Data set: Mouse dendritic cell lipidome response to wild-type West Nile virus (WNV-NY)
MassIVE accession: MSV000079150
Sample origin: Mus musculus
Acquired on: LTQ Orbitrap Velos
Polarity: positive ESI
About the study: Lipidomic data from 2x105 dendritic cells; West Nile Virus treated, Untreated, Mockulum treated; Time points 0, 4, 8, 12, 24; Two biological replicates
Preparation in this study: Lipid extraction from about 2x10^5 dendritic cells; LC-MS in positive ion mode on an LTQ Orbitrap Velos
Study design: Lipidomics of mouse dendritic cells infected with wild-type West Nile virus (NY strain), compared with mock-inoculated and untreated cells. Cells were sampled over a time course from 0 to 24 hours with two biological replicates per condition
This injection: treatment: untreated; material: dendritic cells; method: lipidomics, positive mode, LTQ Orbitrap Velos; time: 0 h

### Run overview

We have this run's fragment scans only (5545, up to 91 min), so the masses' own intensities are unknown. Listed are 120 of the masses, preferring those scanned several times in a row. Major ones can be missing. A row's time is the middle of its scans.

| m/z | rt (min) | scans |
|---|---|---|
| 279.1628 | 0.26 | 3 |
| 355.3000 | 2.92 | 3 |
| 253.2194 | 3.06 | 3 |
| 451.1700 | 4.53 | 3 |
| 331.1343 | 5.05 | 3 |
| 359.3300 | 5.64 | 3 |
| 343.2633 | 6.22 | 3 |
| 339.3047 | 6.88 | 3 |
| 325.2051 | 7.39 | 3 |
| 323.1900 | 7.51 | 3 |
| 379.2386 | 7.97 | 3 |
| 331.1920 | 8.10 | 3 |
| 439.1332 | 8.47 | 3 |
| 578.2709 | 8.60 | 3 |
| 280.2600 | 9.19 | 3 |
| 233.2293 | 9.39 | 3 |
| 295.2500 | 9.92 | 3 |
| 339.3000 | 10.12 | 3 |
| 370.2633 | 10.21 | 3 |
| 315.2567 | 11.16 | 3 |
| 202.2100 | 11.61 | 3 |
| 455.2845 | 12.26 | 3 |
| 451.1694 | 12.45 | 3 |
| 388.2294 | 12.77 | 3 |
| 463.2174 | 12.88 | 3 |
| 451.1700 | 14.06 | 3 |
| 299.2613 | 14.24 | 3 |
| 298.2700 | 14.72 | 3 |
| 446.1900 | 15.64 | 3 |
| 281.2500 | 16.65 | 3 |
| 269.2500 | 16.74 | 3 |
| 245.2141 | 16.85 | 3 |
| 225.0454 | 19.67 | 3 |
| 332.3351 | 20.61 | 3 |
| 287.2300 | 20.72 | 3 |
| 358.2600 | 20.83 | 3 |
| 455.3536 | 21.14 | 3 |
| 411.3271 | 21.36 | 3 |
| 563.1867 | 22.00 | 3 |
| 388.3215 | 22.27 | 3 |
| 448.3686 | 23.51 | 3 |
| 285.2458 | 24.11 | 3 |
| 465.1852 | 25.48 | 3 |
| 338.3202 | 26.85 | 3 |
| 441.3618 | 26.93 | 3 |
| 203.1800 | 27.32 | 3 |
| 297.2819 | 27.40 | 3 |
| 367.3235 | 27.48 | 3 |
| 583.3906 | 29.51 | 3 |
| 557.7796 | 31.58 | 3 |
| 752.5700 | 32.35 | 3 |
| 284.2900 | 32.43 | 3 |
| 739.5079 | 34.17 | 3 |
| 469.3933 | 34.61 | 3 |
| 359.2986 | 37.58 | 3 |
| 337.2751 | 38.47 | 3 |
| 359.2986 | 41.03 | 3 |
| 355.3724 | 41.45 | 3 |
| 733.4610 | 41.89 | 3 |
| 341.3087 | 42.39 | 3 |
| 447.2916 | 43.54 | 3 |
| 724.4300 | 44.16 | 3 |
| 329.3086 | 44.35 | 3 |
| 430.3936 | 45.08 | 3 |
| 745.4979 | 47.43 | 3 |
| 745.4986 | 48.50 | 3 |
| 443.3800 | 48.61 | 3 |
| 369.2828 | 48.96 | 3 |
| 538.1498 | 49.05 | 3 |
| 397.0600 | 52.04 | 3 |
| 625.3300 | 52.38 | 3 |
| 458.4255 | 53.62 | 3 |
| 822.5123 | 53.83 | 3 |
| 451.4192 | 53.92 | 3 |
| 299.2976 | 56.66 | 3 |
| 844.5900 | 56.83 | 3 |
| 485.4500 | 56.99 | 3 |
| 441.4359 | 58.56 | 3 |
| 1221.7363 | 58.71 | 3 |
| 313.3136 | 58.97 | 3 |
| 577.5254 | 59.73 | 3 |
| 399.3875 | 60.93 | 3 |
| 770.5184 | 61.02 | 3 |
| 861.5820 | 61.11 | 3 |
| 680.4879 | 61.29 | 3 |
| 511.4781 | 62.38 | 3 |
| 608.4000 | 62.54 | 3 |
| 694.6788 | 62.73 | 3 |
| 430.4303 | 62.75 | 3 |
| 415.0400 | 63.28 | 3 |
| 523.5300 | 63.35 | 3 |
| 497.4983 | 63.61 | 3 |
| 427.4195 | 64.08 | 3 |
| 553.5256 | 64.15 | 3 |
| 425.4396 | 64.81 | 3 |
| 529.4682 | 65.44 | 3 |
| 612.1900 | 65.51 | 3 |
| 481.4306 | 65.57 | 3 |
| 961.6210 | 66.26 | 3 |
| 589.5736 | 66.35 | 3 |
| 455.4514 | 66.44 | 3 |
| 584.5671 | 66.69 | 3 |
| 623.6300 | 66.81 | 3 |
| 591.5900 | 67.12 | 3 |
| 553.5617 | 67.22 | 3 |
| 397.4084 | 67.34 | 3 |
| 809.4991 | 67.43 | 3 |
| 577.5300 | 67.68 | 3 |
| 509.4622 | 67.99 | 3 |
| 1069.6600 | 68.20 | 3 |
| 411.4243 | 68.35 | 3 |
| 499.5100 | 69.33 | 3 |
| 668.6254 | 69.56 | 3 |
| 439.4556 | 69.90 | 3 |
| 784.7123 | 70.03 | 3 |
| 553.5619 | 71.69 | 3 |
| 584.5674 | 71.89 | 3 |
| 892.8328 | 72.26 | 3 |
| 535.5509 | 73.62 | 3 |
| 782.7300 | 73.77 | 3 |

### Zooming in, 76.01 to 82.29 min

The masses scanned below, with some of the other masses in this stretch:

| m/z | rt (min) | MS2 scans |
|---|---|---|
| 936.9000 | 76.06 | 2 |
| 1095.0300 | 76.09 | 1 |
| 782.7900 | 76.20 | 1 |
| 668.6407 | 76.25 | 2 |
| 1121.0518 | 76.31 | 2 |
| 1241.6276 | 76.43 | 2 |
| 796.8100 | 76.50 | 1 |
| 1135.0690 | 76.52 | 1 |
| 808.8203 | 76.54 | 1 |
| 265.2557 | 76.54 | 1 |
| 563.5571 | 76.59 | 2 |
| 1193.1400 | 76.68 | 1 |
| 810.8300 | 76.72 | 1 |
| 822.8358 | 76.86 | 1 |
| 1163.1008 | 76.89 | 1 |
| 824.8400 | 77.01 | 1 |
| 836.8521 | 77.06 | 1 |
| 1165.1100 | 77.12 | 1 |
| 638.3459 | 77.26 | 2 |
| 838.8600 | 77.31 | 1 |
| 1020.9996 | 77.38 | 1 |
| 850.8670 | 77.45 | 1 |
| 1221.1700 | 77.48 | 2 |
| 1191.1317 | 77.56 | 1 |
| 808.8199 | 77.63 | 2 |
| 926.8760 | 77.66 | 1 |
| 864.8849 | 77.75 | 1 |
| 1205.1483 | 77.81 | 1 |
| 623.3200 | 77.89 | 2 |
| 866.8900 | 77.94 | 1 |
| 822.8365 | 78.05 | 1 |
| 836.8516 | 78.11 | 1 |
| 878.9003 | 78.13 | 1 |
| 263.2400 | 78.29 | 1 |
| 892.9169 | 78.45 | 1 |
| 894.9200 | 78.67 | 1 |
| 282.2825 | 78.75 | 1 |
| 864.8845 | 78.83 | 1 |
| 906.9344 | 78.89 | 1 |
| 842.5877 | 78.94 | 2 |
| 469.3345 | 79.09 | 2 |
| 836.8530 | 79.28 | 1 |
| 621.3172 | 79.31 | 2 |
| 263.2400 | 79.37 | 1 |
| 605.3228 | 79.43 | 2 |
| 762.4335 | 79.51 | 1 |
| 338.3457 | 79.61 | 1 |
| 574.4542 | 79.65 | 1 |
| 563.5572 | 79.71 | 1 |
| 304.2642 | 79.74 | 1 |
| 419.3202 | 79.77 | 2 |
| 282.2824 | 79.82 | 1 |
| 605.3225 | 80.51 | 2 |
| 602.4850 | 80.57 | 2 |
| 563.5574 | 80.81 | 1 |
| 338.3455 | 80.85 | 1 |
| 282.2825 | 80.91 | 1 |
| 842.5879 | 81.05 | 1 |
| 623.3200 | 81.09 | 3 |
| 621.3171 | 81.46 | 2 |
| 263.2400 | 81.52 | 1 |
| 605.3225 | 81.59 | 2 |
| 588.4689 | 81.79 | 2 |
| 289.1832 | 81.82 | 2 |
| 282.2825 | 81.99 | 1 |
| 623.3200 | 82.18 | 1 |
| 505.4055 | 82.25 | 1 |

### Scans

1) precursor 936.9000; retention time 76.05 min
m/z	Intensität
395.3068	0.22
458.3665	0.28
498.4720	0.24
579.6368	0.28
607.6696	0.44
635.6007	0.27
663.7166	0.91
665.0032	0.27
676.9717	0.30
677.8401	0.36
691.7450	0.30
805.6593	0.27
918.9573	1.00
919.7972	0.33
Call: Tentative composition C59H118NO6+.

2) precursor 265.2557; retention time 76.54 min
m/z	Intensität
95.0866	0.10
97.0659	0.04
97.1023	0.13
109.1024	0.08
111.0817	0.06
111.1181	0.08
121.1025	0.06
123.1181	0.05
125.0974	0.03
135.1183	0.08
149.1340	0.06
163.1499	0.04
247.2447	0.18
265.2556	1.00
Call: Tentative composition C18H33O+. Confidence 0.80.
Assigned peaks:
- 95.0866: C7H11+ (C11H22O lost)
- 97.0659: C6H9O+ (C12H24 lost)
- 97.1023: C7H13+ (C11H20O lost)
- 109.1024: C8H13+ (C10H20O lost)
- 111.0817: C7H11O+ (C11H22 lost)
- 111.1181: C8H15+ (C10H18O lost)
- 121.1025: C9H13+ (C9H20O lost)
- 123.1181: C9H15+ (C9H18O lost)
- 125.0974: C8H13O+ (C10H20 lost)
- 135.1183: C10H15+ (C8H18O lost)
- 149.1340: C11H17+ (C7H16O lost)
- 163.1499: C12H19+ (C6H14O lost)
- 247.2447: C18H31+ (H2O lost)
- 265.2556: precursor

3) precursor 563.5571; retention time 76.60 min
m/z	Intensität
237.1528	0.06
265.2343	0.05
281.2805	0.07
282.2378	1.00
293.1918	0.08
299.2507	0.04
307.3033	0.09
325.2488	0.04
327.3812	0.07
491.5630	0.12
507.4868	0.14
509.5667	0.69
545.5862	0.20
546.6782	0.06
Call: Tentative composition C36H71N2O2+. This scan alone may not settle the call. Confidence 0.82.
Assigned peaks:
- 307.3033: C21H39O+
- 491.5630: C35H71+ (CN2O2 lost)

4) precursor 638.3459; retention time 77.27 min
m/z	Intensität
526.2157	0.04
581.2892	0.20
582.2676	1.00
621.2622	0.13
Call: Tentative composition C33H54NO7P2+. This ion alone may not settle the call. Much of the strong signal is not assigned to this ion.

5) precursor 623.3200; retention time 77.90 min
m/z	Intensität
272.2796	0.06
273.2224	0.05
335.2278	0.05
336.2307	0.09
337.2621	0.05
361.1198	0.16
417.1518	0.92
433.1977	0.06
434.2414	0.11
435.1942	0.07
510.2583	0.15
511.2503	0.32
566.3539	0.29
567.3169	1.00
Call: Tentative composition C33H51O7P2+. What was isolated is the M+2 isotope of that ion.

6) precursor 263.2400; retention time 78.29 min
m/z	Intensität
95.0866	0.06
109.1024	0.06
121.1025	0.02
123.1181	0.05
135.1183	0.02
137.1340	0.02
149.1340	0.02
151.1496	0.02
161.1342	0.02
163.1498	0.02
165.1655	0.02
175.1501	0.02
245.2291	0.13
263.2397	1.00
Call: The ion is C18H31O+. Confidence 1.00. Class: Fatty Acyls.
Assigned peaks:
- 95.0866: C7H11+ (C11H20O lost)
- 109.1024: C8H13+ (C10H18O lost)
- 121.1025: C9H13+ (C9H18O lost)
- 123.1181: C9H15+ (C9H16O lost)
- 135.1183: C10H15+ (C8H16O lost)
- 137.1340: C10H17+ (C8H14O lost)
- 149.1340: C11H17+ (C7H14O lost)
- 151.1496: C11H19+ (C7H12O lost)
- 161.1342: C12H17+ (C6H14O lost)
- 163.1498: C12H19+ (C6H12O lost)
- 165.1655: C12H21+ (C6H10O lost)
- 175.1501: C13H19+ (C5H12O lost)
- 245.2291: C18H29+ (H2O lost)
- 263.2397: precursor

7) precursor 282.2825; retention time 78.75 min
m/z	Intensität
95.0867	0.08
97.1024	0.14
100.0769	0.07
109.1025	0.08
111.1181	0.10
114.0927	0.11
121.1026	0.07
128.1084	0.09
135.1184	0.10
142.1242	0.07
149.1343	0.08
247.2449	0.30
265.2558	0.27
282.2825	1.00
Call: Probably FA 18:1 amide, C18H35NO, as [M+H]+. Confidence 0.75.
Assigned peaks:
- 95.0867: C7H11+ (C11H25NO lost)
- 97.1024: C7H13+ (C11H23NO lost)
- 100.0769: C5H10NO+ (C13H26 lost)
- 109.1025: C8H13+ (C10H23NO lost)
- 111.1181: C8H15+ (C10H21NO lost)
- 114.0927: C6H12NO+ (C12H24 lost)
- 121.1026: C9H13+
- 128.1084: C7H14NO+ (C11H22 lost)
- 135.1184: C10H15+
- 142.1242: C8H16NO+ (C10H20 lost)
- 149.1343: C11H17+
- 247.2449: C18H31+ (H2O + NH3 lost)
- 265.2558: C18H33O+ (NH3 lost)
- 282.2825: precursor

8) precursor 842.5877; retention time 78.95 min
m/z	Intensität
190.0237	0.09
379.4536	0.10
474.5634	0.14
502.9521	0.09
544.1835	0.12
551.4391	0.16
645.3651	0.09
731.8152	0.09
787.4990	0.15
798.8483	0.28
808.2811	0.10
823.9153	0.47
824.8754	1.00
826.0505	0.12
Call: Tentative composition C50H76N5O6+. This ion alone may not settle the call.

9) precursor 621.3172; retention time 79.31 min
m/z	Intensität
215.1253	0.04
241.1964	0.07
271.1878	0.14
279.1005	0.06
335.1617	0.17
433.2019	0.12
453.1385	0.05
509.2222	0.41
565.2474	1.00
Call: Ion C33H51O7P2+, likely [M+H]+ of C33H50O7P2; structure open. This scan alone may not settle the call. Confidence 0.89.
Assigned peaks:
- 241.1964: C18H25+
- 509.2222: C26H39O6P2+ (C7H12O lost)
- 565.2474: C29H43O7P2+ (C4H8 lost)
Chance of each structure for C33H50O7P2 [M+H]+:
- 0.29 CC(C)(C)c1ccc(OP2OCC3(CO2)COP(=O)(Oc2ccc(C(C)(C)C)cc2C(C)(C)C)OC3)c(C(C)(C)C)c1
- 0.03 CC(C)(C)c1ccc(OP2(=O)OCC3(CO2)COP(=O)(c2ccc(C(C)(C)C)cc2C(C)(C)C)OC3)c(C(C)(C)C)c1 (in silico)
- 0.68 other

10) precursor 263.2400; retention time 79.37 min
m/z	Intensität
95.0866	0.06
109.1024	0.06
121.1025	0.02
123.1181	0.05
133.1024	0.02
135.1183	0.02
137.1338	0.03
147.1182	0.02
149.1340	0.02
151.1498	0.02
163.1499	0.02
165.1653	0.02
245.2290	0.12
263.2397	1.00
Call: Ion C18H31O+, likely [M+H-H2O]+ of C18H32O2; structure open. Confidence 0.82. Class: Fatty Acyls.
Assigned peaks:
- 95.0866: C7H11+ (C11H20O lost)
- 109.1024: C8H13+ (C10H18O lost)
- 121.1025: C9H13+ (C9H18O lost)
- 123.1181: C9H15+ (C9H16O lost)
- 133.1024: C10H13+ (C8H18O lost)
- 135.1183: C10H15+ (C8H16O lost)
- 137.1338: C10H17+ (C8H14O lost)
- 147.1182: C11H15+ (C7H16O lost)
- 149.1340: C11H17+ (C7H14O lost)
- 151.1498: C11H19+ (C7H12O lost)
- 163.1499: C12H19+ (C6H12O lost)
- 165.1653: C12H21+ (C6H10O lost)
- 245.2290: C18H29+ (H2O lost)
- 263.2397: precursor

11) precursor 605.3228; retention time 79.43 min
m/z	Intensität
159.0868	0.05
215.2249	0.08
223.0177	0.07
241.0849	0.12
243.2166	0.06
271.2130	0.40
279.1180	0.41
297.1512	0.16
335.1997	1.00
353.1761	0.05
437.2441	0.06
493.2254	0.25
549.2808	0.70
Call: The ion is C33H51O6P2+. This scan alone may not settle the call.

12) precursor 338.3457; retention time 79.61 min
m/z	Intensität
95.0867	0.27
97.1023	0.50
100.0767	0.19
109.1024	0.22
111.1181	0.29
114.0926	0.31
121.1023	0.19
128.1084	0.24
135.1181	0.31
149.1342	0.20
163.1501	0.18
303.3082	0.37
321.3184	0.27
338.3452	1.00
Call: [M+H]+ of FA 22:1 amide, C22H43NO. Confidence 0.97.
Assigned peaks:
- 95.0867: C7H11+
- 97.1023: C7H13+
- 100.0767: C5H10NO+
- 109.1024: C8H13+
- 111.1181: C8H15+
- 114.0926: C6H12NO+
- 121.1023: C9H13+
- 128.1084: C7H14NO+
- 135.1181: C10H15+
- 149.1342: C11H17+
- 163.1501: C12H19+
- 303.3082: C22H39+ (H2O + NH3 lost)
- 321.3184: C22H41O+ (NH3 lost)
- 338.3452: precursor

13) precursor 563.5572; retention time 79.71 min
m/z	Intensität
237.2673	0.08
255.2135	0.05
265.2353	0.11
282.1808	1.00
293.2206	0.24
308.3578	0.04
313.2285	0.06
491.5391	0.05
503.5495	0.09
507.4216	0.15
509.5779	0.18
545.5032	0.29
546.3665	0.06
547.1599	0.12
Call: Tentative composition C36H71N2O2+. This scan alone may not settle the call. Much of the strong signal is not assigned to this ion.

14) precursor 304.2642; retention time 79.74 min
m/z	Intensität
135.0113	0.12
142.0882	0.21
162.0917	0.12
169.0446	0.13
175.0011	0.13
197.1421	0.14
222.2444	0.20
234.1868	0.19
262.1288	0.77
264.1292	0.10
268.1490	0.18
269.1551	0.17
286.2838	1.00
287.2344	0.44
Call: The ion is C18H35NNaO+. This ion alone may not settle the call. Much of the strong signal is not assigned to this ion.

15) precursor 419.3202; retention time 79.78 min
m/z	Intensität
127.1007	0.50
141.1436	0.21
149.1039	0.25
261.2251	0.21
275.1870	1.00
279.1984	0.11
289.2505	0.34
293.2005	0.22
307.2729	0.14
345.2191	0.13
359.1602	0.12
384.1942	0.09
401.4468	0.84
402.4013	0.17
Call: Tentative composition C26H43O4+. This scan alone may not settle the call. Much of the strong signal is not assigned to this ion.

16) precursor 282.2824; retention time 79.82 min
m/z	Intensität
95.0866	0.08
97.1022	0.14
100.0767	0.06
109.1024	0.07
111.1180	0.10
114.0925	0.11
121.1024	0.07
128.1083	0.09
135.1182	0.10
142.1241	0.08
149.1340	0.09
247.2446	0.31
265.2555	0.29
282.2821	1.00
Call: Probably FA 18:1 amide, C18H35NO, as [M+H]+. Confidence 0.75.
Assigned peaks:
- 95.0866: C7H11+ (C11H25NO lost)
- 97.1022: C7H13+ (C11H23NO lost)
- 100.0767: C5H10NO+ (C13H26 lost)
- 109.1024: C8H13+ (C10H23NO lost)
- 111.1180: C8H15+ (C10H21NO lost)
- 114.0925: C6H12NO+ (C12H24 lost)
- 121.1024: C9H13+
- 128.1083: C7H14NO+ (C11H22 lost)
- 135.1182: C10H15+
- 142.1241: C8H16NO+ (C10H20 lost)
- 149.1340: C11H17+
- 247.2446: C18H31+ (H2O + NH3 lost)
- 265.2555: C18H33O+ (NH3 lost)
- 282.2821: precursor

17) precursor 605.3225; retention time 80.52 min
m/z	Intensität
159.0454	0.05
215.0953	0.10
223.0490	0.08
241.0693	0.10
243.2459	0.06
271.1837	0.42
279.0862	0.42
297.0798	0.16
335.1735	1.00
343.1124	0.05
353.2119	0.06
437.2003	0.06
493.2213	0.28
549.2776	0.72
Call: [M+H]+ of C33H50O6P2, probably Bis (2,4-di-tert-butylphenyl) pentaerythritol diphosphite, CC(C)(C)c1ccc(OP2OCC3(CO2)COP(Oc2ccc(C(C)(C)C)cc2C(C)(C)C)OC3)c(C(C)(C)C)c1. This scan alone may not settle the call. Confidence 0.73.
Assigned peaks:
- 159.0454: C10H7O2+
Chance of each structure for C33H50O6P2 [M+H]+:
- 0.73 Bis (2,4-di-tert-butylphenyl) pentaerythritol diphosphite, CC(C)(C)c1ccc(OP2OCC3(CO2)COP(Oc2ccc(C(C)(C)C)cc2C(C)(C)C)OC3)c(C(C)(C)C)c1
- 0.27 other

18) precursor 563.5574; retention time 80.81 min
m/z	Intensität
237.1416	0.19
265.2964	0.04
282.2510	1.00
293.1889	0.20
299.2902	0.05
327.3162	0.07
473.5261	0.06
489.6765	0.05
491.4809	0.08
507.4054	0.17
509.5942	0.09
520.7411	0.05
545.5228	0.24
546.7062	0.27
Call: Tentative composition C36H71N2O2+. This scan alone may not settle the call. Much of the strong signal is not assigned to this ion.

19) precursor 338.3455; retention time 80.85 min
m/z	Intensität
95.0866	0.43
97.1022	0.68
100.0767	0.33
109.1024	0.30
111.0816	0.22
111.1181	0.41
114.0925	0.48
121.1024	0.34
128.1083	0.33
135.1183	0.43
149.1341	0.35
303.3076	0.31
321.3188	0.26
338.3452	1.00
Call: A weak lead: FA 22:1 amide, C22H43NO, [M+H]+. Confidence 0.96.
Assigned peaks:
- 95.0866: C7H11+
- 97.1022: C7H13+
- 100.0767: C5H10NO+
- 109.1024: C8H13+
- 111.0816: C7H11O+
- 111.1181: C8H15+
- 114.0925: C6H12NO+
- 121.1024: C9H13+
- 128.1083: C7H14NO+
- 135.1183: C10H15+
- 149.1341: C11H17+
- 303.3076: C22H39+ (H2O + NH3 lost)
- 321.3188: C22H41O+ (NH3 lost)
- 338.3452: precursor

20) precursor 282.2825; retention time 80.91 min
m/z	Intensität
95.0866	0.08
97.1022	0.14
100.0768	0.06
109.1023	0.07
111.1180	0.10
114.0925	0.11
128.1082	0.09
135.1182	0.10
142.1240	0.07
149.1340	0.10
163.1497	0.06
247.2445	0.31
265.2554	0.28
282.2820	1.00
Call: Probably FA 18:1 amide, C18H35NO, as [M+H]+. Confidence 0.75.
Assigned peaks:
- 95.0866: C7H11+ (C11H25NO lost)
- 97.1022: C7H13+ (C11H23NO lost)
- 100.0768: C5H10NO+ (C13H26 lost)
- 109.1023: C8H13+ (C10H23NO lost)
- 111.1180: C8H15+ (C10H21NO lost)
- 114.0925: C6H12NO+ (C12H24 lost)
- 128.1082: C7H14NO+ (C11H22 lost)
- 135.1182: C10H15+
- 142.1240: C8H16NO+ (C10H20 lost)
- 149.1340: C11H17+
- 247.2445: C18H31+ (H2O + NH3 lost)
- 265.2554: C18H33O+ (NH3 lost)
- 282.2820: precursor

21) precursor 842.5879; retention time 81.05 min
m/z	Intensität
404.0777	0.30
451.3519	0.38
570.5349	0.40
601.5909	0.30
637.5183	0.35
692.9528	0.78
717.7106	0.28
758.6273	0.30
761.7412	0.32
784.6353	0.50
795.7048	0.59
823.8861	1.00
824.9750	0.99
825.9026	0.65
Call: Tentative composition C50H76N5O6+. This ion alone may not settle the call.

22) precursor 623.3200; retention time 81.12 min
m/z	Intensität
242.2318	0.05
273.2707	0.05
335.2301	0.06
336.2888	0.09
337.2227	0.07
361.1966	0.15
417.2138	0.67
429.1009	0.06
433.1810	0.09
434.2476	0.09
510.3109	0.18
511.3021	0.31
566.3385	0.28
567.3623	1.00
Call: Tentative composition C33H51O7P2+. What was isolated is the M+2 isotope of that ion. Confidence 0.66.

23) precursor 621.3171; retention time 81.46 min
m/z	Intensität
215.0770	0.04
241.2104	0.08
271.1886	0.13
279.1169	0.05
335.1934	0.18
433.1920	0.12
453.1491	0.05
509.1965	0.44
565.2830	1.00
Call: The ion is C33H51O7P2+. This scan alone may not settle the call.

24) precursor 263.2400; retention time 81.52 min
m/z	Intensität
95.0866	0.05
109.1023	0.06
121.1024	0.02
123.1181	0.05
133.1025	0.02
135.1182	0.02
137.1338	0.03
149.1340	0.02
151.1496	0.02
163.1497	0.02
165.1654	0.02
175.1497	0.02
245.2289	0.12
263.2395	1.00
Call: Ion C18H31O+, likely [M+H-H2O]+ of C18H32O2; structure open. Confidence 0.82.
Assigned peaks:
- 95.0866: C7H11+ (C11H20O lost)
- 109.1023: C8H13+ (C10H18O lost)
- 121.1024: C9H13+ (C9H18O lost)
- 123.1181: C9H15+ (C9H16O lost)
- 133.1025: C10H13+ (C8H18O lost)
- 135.1182: C10H15+ (C8H16O lost)
- 137.1338: C10H17+ (C8H14O lost)
- 149.1340: C11H17+ (C7H14O lost)
- 151.1496: C11H19+ (C7H12O lost)
- 163.1497: C12H19+ (C6H12O lost)
- 165.1654: C12H21+ (C6H10O lost)
- 175.1497: C13H19+ (C5H12O lost)
- 245.2289: C18H29+ (H2O lost)
- 263.2395: precursor

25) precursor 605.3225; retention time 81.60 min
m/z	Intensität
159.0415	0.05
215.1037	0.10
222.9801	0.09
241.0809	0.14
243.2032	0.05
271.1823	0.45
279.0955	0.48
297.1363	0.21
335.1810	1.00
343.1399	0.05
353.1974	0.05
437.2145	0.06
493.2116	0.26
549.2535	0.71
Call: [M+H]+ of C33H50O6P2, probably Bis (2,4-di-tert-butylphenyl) pentaerythritol diphosphite, CC(C)(C)c1ccc(OP2OCC3(CO2)COP(Oc2ccc(C(C)(C)C)cc2C(C)(C)C)OC3)c(C(C)(C)C)c1. This scan alone may not settle the call. Confidence 0.73.
Assigned peaks:
- 549.2535: C29H43O6P2+ (C4H8 lost)
Chance of each structure for C33H50O6P2 [M+H]+:
- 0.73 Bis (2,4-di-tert-butylphenyl) pentaerythritol diphosphite, CC(C)(C)c1ccc(OP2OCC3(CO2)COP(Oc2ccc(C(C)(C)C)cc2C(C)(C)C)OC3)c(C(C)(C)C)c1
- 0.27 other

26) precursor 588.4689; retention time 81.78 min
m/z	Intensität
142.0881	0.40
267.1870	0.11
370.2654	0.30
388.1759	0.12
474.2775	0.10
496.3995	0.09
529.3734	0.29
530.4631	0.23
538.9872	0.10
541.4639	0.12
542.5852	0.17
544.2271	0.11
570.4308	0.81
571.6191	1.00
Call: Tentative composition C36H62NO5+. This scan alone may not settle the call.

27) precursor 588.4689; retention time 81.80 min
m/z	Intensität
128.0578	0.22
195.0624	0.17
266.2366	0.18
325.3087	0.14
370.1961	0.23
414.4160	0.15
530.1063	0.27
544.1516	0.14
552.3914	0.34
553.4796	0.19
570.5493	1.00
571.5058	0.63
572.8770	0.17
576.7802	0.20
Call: Tentative composition C36H62NO5+. This scan alone may not settle the call. Much of the strong signal is not assigned to this ion.

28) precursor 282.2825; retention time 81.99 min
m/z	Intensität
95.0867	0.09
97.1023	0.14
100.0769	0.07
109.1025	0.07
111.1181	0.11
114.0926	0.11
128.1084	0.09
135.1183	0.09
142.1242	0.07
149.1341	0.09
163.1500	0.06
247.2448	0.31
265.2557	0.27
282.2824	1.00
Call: Probably FA 18:1 amide, C18H35NO, as [M+H]+. Confidence 0.75.
Assigned peaks:
- 95.0867: C7H11+ (C11H25NO lost)
- 97.1023: C7H13+ (C11H23NO lost)
- 100.0769: C5H10NO+ (C13H26 lost)
- 109.1025: C8H13+ (C10H23NO lost)
- 111.1181: C8H15+ (C10H21NO lost)
- 114.0926: C6H12NO+ (C12H24 lost)
- 128.1084: C7H14NO+ (C11H22 lost)
- 135.1183: C10H15+
- 142.1242: C8H16NO+ (C10H20 lost)
- 149.1341: C11H17+
- 247.2448: C18H31+ (H2O + NH3 lost)
- 265.2557: C18H33O+ (NH3 lost)
- 282.2824: precursor

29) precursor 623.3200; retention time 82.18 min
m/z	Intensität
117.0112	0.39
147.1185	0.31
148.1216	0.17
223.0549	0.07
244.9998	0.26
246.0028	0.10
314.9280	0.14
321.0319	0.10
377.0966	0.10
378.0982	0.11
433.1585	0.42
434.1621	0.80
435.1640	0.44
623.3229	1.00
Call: Tentative composition C33H51O7P2+. What was isolated is the M+2 isotope of that ion. Confidence 0.63.

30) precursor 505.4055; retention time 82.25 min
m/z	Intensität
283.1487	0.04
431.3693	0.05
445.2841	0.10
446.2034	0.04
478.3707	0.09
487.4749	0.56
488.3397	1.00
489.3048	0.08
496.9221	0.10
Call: Tentative composition C30H53N2O4+. This scan alone may not settle the call. Much of the strong signal is not assigned to this ion.

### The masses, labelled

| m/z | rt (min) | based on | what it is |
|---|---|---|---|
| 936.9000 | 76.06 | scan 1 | tentatively C59H118NO6+ |
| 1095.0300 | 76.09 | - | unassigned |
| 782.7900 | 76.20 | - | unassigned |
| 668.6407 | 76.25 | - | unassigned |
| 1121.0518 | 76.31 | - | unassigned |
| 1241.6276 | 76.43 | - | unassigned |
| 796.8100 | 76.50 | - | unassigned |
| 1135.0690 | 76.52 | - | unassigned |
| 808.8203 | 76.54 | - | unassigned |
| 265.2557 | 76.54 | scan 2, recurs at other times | tentatively C18H33O+ (perhaps background, or a peak's tail) |
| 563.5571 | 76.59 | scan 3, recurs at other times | tentatively C36H71N2O2+ (perhaps background, or a peak's tail) |
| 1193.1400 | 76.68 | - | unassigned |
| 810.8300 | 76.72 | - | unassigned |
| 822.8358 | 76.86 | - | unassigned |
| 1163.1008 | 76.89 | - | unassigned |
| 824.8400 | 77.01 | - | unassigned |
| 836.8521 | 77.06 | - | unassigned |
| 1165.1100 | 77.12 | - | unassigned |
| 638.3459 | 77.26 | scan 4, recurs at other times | tentatively C33H54NO7P2+ (the spectrum may be mixed) (perhaps background, or a peak's tail) |
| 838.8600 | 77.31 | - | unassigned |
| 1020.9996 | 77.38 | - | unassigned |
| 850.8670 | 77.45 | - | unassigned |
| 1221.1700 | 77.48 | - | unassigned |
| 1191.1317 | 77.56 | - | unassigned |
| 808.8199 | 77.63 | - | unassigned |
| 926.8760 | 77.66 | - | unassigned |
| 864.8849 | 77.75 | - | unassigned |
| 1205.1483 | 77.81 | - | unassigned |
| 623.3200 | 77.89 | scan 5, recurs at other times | perhaps an isotope peak of C33H51O7P2+ (perhaps background, or a peak's tail) |
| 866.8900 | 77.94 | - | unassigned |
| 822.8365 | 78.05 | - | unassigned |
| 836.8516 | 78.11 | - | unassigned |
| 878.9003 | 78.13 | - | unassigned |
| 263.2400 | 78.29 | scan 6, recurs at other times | C18H31O+ (perhaps background, or a peak's tail) |
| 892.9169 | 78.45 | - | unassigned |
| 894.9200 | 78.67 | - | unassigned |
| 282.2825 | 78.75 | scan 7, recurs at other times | likely FA 18:1 amide, C18H35NO [M+H]+, usually a lab contaminant (perhaps background, or a peak's tail) |
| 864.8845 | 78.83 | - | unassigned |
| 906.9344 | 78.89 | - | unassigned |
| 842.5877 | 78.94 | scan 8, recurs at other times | tentatively C50H76N5O6+ (perhaps background, or a peak's tail) |
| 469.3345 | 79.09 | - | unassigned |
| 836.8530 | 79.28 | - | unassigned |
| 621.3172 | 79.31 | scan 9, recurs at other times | probably C33H50O7P2 [M+H]+ (perhaps background, or a peak's tail) |
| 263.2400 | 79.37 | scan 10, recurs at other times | probably C18H32O2 [M+H-H2O]+ (perhaps background, or a peak's tail) |
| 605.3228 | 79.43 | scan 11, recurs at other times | probably C33H51O6P2+ (perhaps background, or a peak's tail) |
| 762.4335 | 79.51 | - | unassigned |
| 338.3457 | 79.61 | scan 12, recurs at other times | FA 22:1 amide, C22H43NO [M+H]+, usually a lab contaminant (perhaps background, or a peak's tail) |
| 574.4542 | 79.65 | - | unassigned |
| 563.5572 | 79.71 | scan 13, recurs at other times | tentatively C36H71N2O2+ (the spectrum may be mixed) (perhaps background, or a peak's tail) |
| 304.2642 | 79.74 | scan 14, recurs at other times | probably C18H35NNaO+ (the spectrum may be mixed) (perhaps background, or a peak's tail) |
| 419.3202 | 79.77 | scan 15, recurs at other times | tentatively C26H43O4+ (the spectrum may be mixed) (perhaps background, or a peak's tail) |
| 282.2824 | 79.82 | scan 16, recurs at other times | likely FA 18:1 amide, C18H35NO [M+H]+, usually a lab contaminant (perhaps background, or a peak's tail) |
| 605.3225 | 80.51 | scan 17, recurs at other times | likely Bis (2,4-di-tert-butylphenyl) pentaerythritol diphosphite, C33H50O6P2 [M+H]+, usually a lab contaminant (perhaps background, or a peak's tail) |
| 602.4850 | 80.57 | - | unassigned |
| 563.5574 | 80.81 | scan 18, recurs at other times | tentatively C36H71N2O2+ (the spectrum may be mixed) (perhaps background, or a peak's tail) |
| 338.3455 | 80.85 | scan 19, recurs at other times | tentatively FA 22:1 amide, C22H43NO [M+H]+, usually a lab contaminant (perhaps background, or a peak's tail) |
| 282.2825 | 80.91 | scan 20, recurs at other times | likely FA 18:1 amide, C18H35NO [M+H]+, usually a lab contaminant (perhaps background, or a peak's tail) |
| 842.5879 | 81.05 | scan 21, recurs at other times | tentatively C50H76N5O6+ (perhaps background, or a peak's tail) |
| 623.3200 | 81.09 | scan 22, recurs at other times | perhaps an isotope peak of C33H51O7P2+ (perhaps background, or a peak's tail) |
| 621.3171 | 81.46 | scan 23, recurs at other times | probably C33H51O7P2+ (perhaps background, or a peak's tail) |
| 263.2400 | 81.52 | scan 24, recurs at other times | probably C18H32O2 [M+H-H2O]+ (perhaps background, or a peak's tail) |
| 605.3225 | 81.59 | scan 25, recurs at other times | likely Bis (2,4-di-tert-butylphenyl) pentaerythritol diphosphite, C33H50O6P2 [M+H]+, usually a lab contaminant (perhaps background, or a peak's tail) |
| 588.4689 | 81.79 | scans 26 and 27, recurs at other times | tentatively C36H62NO5+ (perhaps background, or a peak's tail) |
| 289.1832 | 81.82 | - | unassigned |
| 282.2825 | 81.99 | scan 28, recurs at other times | likely FA 18:1 amide, C18H35NO [M+H]+, usually a lab contaminant (perhaps background, or a peak's tail) |
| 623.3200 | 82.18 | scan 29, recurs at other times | perhaps an isotope peak of C33H51O7P2+ (perhaps background, or a peak's tail) |
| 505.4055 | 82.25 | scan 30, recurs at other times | tentatively C30H53N2O4+ (the spectrum may be mixed) (perhaps background, or a peak's tail) |